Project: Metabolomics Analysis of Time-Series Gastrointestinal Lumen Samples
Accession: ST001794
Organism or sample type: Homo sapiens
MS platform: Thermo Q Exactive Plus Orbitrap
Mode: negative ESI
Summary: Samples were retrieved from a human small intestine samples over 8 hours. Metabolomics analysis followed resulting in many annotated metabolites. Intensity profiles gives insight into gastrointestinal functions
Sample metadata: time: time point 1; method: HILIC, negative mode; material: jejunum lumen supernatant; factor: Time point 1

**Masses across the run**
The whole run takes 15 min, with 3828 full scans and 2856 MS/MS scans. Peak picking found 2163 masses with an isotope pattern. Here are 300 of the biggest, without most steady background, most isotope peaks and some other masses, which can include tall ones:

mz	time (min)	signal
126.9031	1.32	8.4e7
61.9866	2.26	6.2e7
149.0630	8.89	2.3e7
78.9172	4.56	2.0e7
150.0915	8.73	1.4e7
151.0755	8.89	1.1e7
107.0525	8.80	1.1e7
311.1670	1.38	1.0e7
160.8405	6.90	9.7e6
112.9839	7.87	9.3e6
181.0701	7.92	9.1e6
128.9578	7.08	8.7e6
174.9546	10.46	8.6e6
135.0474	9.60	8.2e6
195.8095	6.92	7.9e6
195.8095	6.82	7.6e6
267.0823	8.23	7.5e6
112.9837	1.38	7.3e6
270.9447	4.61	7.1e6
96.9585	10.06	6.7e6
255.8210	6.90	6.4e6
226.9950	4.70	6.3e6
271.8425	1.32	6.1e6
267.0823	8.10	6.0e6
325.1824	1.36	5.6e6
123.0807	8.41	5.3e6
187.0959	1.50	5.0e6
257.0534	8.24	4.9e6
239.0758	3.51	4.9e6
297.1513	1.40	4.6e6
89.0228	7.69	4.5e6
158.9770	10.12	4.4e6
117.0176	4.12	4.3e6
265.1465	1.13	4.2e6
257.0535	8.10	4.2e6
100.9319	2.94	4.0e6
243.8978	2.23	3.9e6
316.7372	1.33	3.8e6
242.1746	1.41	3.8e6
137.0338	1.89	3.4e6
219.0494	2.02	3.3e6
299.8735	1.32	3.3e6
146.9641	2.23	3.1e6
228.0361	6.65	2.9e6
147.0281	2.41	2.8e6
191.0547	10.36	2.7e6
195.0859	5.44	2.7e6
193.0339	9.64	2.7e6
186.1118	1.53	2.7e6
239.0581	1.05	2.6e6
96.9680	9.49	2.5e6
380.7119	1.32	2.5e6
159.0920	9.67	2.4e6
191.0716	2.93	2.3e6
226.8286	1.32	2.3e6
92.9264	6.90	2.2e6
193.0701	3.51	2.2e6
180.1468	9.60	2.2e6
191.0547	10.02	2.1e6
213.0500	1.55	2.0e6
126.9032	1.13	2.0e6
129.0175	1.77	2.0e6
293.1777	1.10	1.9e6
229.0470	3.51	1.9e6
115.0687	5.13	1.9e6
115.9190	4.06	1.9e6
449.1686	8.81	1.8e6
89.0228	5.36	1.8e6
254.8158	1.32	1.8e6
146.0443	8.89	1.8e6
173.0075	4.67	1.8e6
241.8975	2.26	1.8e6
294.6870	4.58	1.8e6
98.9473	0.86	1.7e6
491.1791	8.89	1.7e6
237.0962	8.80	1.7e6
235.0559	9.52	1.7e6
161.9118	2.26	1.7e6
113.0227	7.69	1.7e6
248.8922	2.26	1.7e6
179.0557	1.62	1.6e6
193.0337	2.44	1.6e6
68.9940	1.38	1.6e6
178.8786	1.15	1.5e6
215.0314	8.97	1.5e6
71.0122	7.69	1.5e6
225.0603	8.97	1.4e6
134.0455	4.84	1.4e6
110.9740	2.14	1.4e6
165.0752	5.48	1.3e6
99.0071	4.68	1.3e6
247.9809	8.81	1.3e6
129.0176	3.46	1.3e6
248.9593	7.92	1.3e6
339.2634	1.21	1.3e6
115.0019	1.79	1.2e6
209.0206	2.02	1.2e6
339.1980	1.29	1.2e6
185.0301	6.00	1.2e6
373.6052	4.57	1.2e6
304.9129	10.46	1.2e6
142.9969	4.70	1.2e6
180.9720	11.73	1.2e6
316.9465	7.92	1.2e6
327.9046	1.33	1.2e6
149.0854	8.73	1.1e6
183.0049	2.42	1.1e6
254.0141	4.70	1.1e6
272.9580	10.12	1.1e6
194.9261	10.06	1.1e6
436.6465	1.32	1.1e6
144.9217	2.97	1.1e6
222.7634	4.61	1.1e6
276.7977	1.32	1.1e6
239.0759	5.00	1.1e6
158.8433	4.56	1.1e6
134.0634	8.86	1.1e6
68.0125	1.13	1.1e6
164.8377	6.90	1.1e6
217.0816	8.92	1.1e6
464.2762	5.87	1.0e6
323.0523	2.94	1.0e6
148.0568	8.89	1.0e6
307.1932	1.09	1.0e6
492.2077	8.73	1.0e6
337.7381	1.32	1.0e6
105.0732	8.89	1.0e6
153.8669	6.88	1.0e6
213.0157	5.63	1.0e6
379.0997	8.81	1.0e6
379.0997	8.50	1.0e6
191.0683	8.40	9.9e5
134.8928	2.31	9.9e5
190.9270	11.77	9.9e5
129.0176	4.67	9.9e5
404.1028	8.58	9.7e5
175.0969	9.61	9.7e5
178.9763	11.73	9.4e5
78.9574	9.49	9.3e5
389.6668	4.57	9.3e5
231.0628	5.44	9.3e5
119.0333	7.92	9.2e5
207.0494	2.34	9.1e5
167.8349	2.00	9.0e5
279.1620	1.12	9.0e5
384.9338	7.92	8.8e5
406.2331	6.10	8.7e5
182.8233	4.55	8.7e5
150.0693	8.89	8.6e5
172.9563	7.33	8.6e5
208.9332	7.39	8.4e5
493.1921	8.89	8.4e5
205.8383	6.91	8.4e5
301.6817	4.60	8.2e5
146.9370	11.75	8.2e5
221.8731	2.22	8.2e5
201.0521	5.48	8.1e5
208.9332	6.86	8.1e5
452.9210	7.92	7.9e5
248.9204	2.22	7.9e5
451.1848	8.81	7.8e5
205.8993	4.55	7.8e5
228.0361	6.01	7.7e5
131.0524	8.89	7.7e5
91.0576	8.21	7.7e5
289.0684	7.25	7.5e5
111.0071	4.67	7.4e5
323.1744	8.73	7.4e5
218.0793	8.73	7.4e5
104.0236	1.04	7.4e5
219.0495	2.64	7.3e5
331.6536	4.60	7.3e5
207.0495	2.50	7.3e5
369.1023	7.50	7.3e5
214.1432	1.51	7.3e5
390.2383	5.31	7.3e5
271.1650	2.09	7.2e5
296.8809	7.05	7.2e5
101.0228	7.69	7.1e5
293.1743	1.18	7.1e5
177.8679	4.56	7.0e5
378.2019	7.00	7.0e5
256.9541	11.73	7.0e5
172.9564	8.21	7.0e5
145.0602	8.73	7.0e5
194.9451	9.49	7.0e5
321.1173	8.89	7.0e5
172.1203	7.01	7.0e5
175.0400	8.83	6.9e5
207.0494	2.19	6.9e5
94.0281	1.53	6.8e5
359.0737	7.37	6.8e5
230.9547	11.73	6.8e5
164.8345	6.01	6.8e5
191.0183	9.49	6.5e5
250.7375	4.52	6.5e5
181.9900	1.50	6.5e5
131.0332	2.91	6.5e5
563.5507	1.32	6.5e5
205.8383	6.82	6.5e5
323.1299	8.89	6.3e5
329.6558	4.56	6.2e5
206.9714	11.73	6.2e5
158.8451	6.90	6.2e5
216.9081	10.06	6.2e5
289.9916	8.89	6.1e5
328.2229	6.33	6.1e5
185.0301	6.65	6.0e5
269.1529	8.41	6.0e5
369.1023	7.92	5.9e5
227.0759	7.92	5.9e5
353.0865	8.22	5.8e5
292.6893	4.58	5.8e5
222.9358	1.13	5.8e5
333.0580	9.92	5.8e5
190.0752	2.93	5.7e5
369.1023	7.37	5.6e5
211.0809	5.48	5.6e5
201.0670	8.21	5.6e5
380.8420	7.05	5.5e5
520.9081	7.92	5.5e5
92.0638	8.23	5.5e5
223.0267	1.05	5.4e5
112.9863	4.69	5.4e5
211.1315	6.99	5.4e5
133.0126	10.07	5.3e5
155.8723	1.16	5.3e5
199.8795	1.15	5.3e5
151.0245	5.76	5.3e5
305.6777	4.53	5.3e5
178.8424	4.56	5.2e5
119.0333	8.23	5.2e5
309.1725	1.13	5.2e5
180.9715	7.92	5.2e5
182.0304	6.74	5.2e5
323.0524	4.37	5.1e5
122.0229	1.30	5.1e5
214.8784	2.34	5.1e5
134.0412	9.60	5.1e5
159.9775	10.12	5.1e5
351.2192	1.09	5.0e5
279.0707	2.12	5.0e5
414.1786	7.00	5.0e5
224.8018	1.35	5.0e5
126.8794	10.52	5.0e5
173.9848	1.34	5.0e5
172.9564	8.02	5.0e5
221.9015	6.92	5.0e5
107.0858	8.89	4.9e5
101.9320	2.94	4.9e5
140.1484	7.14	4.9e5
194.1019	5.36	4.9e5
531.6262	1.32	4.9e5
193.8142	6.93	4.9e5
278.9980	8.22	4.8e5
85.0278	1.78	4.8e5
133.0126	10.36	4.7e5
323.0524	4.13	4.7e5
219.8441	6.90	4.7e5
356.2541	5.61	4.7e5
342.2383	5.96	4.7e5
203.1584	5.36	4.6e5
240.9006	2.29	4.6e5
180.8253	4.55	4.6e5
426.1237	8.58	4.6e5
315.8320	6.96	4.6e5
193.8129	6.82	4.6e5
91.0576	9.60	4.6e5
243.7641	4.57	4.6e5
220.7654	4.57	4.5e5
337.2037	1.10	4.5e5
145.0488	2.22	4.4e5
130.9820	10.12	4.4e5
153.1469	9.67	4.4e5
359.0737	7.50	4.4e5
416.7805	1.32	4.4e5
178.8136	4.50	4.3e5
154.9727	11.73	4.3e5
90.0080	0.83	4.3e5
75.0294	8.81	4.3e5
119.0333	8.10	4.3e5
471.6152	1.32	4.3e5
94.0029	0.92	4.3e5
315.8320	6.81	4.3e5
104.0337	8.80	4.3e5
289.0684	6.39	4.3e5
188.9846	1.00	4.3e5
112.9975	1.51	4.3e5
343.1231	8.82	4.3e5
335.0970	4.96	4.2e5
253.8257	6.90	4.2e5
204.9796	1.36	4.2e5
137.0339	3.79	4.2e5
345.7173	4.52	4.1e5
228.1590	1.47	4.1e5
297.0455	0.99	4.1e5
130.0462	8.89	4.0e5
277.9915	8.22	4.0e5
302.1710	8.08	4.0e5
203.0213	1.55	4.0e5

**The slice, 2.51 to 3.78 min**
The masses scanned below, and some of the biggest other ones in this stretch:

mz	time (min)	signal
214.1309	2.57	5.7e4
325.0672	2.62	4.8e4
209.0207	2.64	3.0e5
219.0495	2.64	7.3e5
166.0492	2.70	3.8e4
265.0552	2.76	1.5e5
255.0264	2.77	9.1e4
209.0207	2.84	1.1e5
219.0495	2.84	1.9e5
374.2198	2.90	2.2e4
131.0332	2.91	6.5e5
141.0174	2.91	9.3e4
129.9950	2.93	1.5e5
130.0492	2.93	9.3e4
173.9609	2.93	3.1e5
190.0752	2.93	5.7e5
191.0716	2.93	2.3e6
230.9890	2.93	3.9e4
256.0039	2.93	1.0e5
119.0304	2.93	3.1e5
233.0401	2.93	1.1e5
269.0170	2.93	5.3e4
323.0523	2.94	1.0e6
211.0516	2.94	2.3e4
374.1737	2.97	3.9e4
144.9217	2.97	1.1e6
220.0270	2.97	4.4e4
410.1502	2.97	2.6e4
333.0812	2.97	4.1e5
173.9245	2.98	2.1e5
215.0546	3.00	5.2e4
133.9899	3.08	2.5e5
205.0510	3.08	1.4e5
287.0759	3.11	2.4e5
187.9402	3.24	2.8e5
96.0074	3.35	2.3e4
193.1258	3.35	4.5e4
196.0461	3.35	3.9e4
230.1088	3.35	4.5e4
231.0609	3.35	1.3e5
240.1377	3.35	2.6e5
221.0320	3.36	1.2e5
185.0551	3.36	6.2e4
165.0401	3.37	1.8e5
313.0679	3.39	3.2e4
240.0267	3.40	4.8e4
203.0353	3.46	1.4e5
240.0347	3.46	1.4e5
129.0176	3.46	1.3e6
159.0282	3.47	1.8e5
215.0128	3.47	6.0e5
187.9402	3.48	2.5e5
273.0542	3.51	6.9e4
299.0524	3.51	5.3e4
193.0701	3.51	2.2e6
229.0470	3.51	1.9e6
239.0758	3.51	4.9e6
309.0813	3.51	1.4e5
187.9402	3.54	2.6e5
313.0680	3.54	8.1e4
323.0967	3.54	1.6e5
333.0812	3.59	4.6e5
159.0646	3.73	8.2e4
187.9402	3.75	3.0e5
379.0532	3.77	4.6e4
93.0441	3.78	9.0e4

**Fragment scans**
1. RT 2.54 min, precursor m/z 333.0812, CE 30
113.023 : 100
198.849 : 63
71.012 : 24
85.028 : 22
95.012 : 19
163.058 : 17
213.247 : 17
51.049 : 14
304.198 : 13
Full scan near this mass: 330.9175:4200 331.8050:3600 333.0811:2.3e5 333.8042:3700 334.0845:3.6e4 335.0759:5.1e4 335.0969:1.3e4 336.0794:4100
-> Best ion formula, uncertain: C13H17O10-.
Assigned peaks: 71.012 = C3H3O2-; 85.028 = C4H5O2-; 95.012 = C5H3O2-; 113.023 = C5H5O3-

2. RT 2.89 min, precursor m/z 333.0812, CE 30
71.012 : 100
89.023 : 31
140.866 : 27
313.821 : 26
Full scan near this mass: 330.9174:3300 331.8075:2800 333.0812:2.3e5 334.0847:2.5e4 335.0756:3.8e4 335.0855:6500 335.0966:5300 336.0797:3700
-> Best ion formula, uncertain: C13H17O10-.
Assigned peaks: 71.012 = C3H3O2-; 89.023 = C3H5O3-

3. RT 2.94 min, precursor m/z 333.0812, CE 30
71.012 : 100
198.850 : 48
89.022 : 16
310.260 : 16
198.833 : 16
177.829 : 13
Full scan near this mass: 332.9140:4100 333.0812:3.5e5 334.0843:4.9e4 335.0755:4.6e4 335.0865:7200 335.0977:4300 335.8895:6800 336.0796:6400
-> Best ion formula, uncertain: C13H17O10-. Another ion of the same compound would help confirm this. Much of the strong signal is not assigned to this ion.

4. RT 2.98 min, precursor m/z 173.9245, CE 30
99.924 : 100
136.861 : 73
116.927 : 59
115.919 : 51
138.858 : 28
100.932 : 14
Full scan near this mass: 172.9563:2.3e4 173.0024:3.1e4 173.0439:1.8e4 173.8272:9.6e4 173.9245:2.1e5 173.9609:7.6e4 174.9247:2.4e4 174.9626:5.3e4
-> Likely metal adduct ion.

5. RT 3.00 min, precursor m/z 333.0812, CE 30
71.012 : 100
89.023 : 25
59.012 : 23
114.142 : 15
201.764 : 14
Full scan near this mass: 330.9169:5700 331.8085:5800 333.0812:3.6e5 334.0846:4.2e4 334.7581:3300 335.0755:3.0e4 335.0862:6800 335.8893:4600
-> Best ion formula, uncertain: C13H17O10-.
Assigned peaks: 59.012 = C2H3O2-; 71.012 = C3H3O2-; 89.023 = C3H5O3-

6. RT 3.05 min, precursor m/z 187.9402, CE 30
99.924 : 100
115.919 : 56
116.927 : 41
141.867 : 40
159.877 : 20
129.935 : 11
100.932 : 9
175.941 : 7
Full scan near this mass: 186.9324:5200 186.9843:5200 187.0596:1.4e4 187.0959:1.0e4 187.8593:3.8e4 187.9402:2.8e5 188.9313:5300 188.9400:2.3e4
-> Likely inorganic or metal-containing ion.

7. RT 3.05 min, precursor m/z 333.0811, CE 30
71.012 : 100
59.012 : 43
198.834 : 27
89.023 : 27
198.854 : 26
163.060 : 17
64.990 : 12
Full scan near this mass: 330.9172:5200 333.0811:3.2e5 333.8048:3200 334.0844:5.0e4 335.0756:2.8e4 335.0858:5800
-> Best ion formula, uncertain: C13H17O10-. Another ion of the same compound would help confirm this. Much of the strong signal is not assigned to this ion.

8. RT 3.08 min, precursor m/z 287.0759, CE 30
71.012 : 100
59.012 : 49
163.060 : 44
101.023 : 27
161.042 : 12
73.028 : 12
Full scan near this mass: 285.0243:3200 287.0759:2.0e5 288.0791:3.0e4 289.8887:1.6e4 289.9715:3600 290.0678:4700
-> Best ion formula, uncertain: C12H15O8-.
Assigned peaks: 59.012 = C2H3O2-; 71.012 = C3H3O2-; 73.028 = C3H5O2-; 101.023 = C4H5O3-; 163.060 = C6H11O5-

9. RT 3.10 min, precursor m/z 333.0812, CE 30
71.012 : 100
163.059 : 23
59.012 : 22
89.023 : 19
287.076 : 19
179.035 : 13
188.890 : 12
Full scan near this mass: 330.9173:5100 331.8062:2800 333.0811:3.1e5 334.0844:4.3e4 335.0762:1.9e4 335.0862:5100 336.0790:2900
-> Best ion formula, uncertain: C13H17O10-. Much of the strong signal is not assigned to this ion.

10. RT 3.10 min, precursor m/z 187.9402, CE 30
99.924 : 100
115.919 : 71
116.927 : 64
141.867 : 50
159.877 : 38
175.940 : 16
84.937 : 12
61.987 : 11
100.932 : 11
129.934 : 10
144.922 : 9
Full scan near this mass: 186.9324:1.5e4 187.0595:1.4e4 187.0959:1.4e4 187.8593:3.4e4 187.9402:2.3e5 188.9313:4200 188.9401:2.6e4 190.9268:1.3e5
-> Likely inorganic or metal-containing ion.

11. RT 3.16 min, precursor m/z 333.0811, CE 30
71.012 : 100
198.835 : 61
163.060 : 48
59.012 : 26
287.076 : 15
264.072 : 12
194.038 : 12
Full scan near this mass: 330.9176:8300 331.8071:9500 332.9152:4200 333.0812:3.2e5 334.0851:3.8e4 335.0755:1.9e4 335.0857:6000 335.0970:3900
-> Best ion formula, uncertain: C13H17O10-.
Assigned peaks: 59.012 = C2H3O2-; 71.012 = C3H3O2-; 163.060 = C6H11O5-; 287.076 = C12H15O8- loss of CH2O2

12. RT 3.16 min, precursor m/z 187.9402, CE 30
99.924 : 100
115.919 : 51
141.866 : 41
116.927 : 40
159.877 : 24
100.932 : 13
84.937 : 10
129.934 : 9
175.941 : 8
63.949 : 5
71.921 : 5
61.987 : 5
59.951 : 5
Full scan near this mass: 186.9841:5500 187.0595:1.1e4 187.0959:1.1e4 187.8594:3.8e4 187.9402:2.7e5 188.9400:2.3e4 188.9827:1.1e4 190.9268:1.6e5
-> Likely inorganic or metal-containing ion.

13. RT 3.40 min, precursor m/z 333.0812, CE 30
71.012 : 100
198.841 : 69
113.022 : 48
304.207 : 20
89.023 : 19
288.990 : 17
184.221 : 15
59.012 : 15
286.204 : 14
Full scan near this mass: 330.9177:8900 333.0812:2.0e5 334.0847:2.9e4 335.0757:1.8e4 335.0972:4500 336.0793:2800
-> The ion is C13H17O10-. This scan alone may not settle the call.
Assigned peaks: 71.012 = C3H3O2-; 89.023 = C3H5O3-; 113.022 = C5H5O3-

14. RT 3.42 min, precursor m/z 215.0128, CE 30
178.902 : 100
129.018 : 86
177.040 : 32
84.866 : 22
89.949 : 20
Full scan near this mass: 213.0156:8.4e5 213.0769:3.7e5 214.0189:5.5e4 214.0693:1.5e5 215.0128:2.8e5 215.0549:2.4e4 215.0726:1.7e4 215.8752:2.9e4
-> Best ion formula, uncertain: C6H10ClO6-. What was isolated is the M+2 isotope of that ion.

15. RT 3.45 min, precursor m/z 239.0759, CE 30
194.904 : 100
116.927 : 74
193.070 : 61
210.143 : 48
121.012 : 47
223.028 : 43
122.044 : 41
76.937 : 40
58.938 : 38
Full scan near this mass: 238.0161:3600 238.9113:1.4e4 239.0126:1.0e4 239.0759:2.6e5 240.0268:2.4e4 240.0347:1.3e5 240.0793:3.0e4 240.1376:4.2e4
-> Best ion formula, uncertain: C8H15O8-. Much of the strong signal is not assigned to this ion.

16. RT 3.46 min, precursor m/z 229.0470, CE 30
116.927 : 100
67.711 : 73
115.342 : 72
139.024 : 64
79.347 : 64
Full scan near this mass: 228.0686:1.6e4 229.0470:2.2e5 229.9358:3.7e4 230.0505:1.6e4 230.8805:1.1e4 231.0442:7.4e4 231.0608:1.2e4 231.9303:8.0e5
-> Comes out with scan 15, and the two masses fit one molecule, C7H14O6, as [M+HCOO]- there and [M+Cl]- here. So this ion is probably C7H14ClO6-.

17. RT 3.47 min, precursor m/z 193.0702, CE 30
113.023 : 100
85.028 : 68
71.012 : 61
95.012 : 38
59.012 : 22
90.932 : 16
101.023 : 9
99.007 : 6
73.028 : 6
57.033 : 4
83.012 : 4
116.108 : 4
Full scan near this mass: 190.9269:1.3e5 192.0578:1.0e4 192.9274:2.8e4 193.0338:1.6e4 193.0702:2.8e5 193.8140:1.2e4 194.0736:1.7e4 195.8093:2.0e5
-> Elutes with scan 15, and together they fit one molecule, C7H14O6, as [M+HCOO]- there and [M-H]- here. That would make the ion C7H13O6-.
Assigned peaks: 57.033 = C3H5O-; 59.012 = C2H3O2-; 71.012 = C3H3O2-; 73.028 = C3H5O2-; 83.012 = C4H3O2-; 85.028 = C4H5O2-; 95.012 = C5H3O2-; 99.007 = C4H3O3-; 101.023 = C4H5O3- loss of C3H8O3; 113.023 = C5H5O3-

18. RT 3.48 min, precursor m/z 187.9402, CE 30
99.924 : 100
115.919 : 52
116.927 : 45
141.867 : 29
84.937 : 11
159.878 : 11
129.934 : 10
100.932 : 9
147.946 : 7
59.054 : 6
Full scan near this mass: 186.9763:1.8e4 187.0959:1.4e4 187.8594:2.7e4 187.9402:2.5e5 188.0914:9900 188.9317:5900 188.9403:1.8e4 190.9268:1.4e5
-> Likely inorganic or metal-containing ion.

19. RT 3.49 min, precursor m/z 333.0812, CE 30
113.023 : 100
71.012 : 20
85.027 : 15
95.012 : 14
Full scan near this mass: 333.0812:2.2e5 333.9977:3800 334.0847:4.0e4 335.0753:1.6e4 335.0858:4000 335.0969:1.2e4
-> The ion is C13H17O10-.
Assigned peaks: 71.012 = C3H3O2-; 95.012 = C5H3O2-; 113.023 = C5H5O3-

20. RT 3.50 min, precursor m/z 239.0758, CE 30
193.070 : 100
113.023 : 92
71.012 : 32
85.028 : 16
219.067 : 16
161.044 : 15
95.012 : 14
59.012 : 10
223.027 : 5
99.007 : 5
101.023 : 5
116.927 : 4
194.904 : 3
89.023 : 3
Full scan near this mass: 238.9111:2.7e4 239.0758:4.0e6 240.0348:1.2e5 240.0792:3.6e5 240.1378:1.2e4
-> The ion is C8H15O8-. Likely class: Organooxygen compounds.
Assigned peaks: 59.012 = C2H3O2-; 71.012 = C3H3O2-; 85.028 = C4H5O2-; 95.012 = C5H3O2-; 99.007 = C4H3O3-; 101.023 = C4H5O3-; 113.023 = C5H5O3-; 161.044 = C6H9O5- loss of C2H6O3; 193.070 = C7H13O6- loss of CH2O2

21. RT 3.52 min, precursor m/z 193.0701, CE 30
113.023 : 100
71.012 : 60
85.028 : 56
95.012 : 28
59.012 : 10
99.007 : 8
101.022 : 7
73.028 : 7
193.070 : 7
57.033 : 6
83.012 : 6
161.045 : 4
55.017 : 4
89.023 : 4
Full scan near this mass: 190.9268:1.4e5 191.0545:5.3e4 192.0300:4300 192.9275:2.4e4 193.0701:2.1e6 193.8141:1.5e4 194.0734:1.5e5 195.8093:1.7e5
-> Comes out with scan 15, and the two masses fit one molecule, C7H14O6, as [M+HCOO]- there and [M-H]- here. So this ion is probably C7H13O6-.
Assigned peaks: 59.012 = C2H3O2-; 71.012 = C3H3O2-; 73.028 = C3H5O2-; 83.012 = C4H3O2-; 85.028 = C4H5O2-; 95.012 = C5H3O2-; 99.007 = C4H3O3-; 101.022 = C4H5O3- loss of C3H8O3; 113.023 = C5H5O3-; 161.045 = C6H9O5- loss of CH4O; 193.070 = precursor

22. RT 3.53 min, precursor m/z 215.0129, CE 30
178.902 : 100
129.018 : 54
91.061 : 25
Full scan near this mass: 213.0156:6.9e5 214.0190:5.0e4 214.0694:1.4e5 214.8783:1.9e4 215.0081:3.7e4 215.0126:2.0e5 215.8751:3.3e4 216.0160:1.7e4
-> The ion is C6H10ClO6-. What was isolated is the M+2 isotope of that ion.

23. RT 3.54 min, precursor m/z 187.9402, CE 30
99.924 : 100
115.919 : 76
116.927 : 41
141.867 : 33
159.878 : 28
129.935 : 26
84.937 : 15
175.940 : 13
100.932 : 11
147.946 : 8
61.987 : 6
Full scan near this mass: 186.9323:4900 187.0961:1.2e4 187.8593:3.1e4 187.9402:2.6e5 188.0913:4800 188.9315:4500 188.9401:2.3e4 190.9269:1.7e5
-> Likely inorganic or metal-containing ion.

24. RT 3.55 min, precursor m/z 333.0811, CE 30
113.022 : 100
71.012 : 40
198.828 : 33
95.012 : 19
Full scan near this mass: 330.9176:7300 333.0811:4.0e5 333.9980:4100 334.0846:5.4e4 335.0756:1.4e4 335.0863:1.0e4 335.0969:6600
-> The ion is C13H17O10-. This scan alone may not settle the call.
Assigned peaks: 71.012 = C3H3O2-; 95.012 = C5H3O2-; 113.022 = C5H5O3-

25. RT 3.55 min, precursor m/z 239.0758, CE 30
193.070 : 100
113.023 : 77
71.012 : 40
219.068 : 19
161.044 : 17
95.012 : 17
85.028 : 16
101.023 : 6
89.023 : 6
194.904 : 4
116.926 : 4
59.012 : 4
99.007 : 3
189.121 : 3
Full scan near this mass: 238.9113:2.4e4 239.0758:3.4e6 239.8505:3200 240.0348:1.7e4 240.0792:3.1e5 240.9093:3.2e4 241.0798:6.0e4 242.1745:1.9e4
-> The ion is C8H15O8-.
Assigned peaks: 71.012 = C3H3O2-; 85.028 = C4H5O2-; 89.023 = C3H5O3-; 95.012 = C5H3O2-; 101.023 = C4H5O3-; 113.023 = C5H5O3-; 161.044 = C6H9O5- loss of C2H6O3; 193.070 = C7H13O6- loss of CH2O2

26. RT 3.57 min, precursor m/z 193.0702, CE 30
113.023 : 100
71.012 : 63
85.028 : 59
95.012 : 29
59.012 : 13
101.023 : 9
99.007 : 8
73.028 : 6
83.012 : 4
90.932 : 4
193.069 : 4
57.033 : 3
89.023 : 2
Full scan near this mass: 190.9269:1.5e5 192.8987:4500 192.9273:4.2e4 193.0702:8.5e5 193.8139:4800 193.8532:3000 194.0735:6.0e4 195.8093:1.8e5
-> Appears at about the same time as scan 15, and together they fit one molecule, C7H14O6, as [M+HCOO]- there and [M-H]- here. The ion is then C7H13O6-.
Assigned peaks: 59.012 = C2H3O2-; 71.012 = C3H3O2-; 73.028 = C3H5O2-; 85.028 = C4H5O2-; 95.012 = C5H3O2-; 99.007 = C4H3O3-; 101.023 = C4H5O3- loss of C3H8O3; 113.023 = C5H5O3-; 193.069 = precursor

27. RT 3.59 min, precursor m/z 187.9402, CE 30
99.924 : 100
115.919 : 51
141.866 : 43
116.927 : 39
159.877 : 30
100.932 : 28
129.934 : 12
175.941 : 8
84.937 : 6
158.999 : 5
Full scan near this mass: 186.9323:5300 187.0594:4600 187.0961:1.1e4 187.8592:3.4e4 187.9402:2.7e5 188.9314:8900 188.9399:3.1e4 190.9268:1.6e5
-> Likely inorganic or metal-containing ion.

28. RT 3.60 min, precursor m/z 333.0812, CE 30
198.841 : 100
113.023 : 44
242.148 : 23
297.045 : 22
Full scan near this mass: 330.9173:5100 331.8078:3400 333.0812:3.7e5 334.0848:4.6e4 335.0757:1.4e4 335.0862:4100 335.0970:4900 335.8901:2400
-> The ion is C13H17O10-. This scan alone may not settle the call. Much of the strong signal is not assigned to this ion.

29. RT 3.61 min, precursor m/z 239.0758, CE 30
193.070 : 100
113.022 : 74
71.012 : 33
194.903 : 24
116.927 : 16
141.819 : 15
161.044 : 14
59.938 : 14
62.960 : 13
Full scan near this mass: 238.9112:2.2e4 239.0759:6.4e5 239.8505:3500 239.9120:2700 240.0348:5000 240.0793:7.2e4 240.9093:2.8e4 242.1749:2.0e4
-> The ion is C8H15O8-.
Assigned peaks: 113.022 = C5H5O3-; 161.044 = C6H9O5- loss of C2H6O3; 193.070 = C7H13O6- loss of CH2O2

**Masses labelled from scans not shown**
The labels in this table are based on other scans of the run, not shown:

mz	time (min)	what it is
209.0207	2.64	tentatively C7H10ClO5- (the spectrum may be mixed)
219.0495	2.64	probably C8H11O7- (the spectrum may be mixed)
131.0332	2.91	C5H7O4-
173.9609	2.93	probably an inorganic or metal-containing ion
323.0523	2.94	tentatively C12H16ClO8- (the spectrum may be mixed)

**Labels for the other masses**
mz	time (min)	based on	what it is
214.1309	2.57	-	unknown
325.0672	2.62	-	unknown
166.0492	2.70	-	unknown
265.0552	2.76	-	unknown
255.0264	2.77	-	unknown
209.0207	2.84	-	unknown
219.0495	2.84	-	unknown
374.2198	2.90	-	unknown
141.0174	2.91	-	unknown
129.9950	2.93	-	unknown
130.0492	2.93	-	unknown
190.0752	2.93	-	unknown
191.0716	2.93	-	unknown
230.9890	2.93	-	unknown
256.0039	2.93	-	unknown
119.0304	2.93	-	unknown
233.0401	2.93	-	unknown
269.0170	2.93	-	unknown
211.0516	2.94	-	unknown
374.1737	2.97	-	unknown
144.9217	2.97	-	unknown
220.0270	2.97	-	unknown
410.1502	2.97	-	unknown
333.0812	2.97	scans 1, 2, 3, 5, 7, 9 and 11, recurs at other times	tentatively C13H17O10- (perhaps background, or a peak's tail)
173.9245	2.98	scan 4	probably a metal adduct ion
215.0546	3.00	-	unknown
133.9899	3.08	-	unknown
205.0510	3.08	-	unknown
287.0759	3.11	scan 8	tentatively C12H15O8-
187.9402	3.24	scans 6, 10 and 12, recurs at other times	probably an inorganic or metal-containing ion (perhaps background, or a peak's tail)
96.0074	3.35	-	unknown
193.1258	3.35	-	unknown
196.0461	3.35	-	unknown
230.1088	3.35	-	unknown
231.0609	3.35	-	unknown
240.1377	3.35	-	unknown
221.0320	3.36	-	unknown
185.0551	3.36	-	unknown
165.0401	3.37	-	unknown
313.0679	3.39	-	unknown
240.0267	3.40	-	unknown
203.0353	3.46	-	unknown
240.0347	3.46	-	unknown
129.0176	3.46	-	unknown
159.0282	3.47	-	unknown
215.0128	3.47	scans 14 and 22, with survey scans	probably an isotope peak of 213.0156
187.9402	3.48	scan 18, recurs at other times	probably an inorganic or metal-containing ion (perhaps background, or a peak's tail)
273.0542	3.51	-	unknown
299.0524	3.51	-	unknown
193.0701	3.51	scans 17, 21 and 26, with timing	probably [M-H]- of the molecule that gives 239.0758 (tentatively C7H14O6)
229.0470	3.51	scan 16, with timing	probably [M+Cl]- of the molecule that gives 239.0758 (tentatively C7H14O6)
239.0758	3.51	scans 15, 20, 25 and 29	tentatively C8H15O8- (the spectrum may be mixed), which with 193.0701 and 229.0470 fits [M+HCOO]- of C7H14O6
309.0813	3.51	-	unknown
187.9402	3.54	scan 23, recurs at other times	probably an inorganic or metal-containing ion (perhaps background, or a peak's tail)
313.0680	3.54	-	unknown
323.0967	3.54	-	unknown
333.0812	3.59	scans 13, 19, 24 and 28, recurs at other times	probably C13H17O10- (perhaps background, or a peak's tail)
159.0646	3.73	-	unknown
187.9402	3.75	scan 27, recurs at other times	probably an inorganic or metal-containing ion (perhaps background, or a peak's tail)
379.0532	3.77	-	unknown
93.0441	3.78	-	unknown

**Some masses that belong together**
- At 3.51 min, 3 masses probably come from one molecule, C7H14O6: 239.0758 [M+HCOO]-, 193.0701 [M-H]- and 229.0470 [M+Cl]-.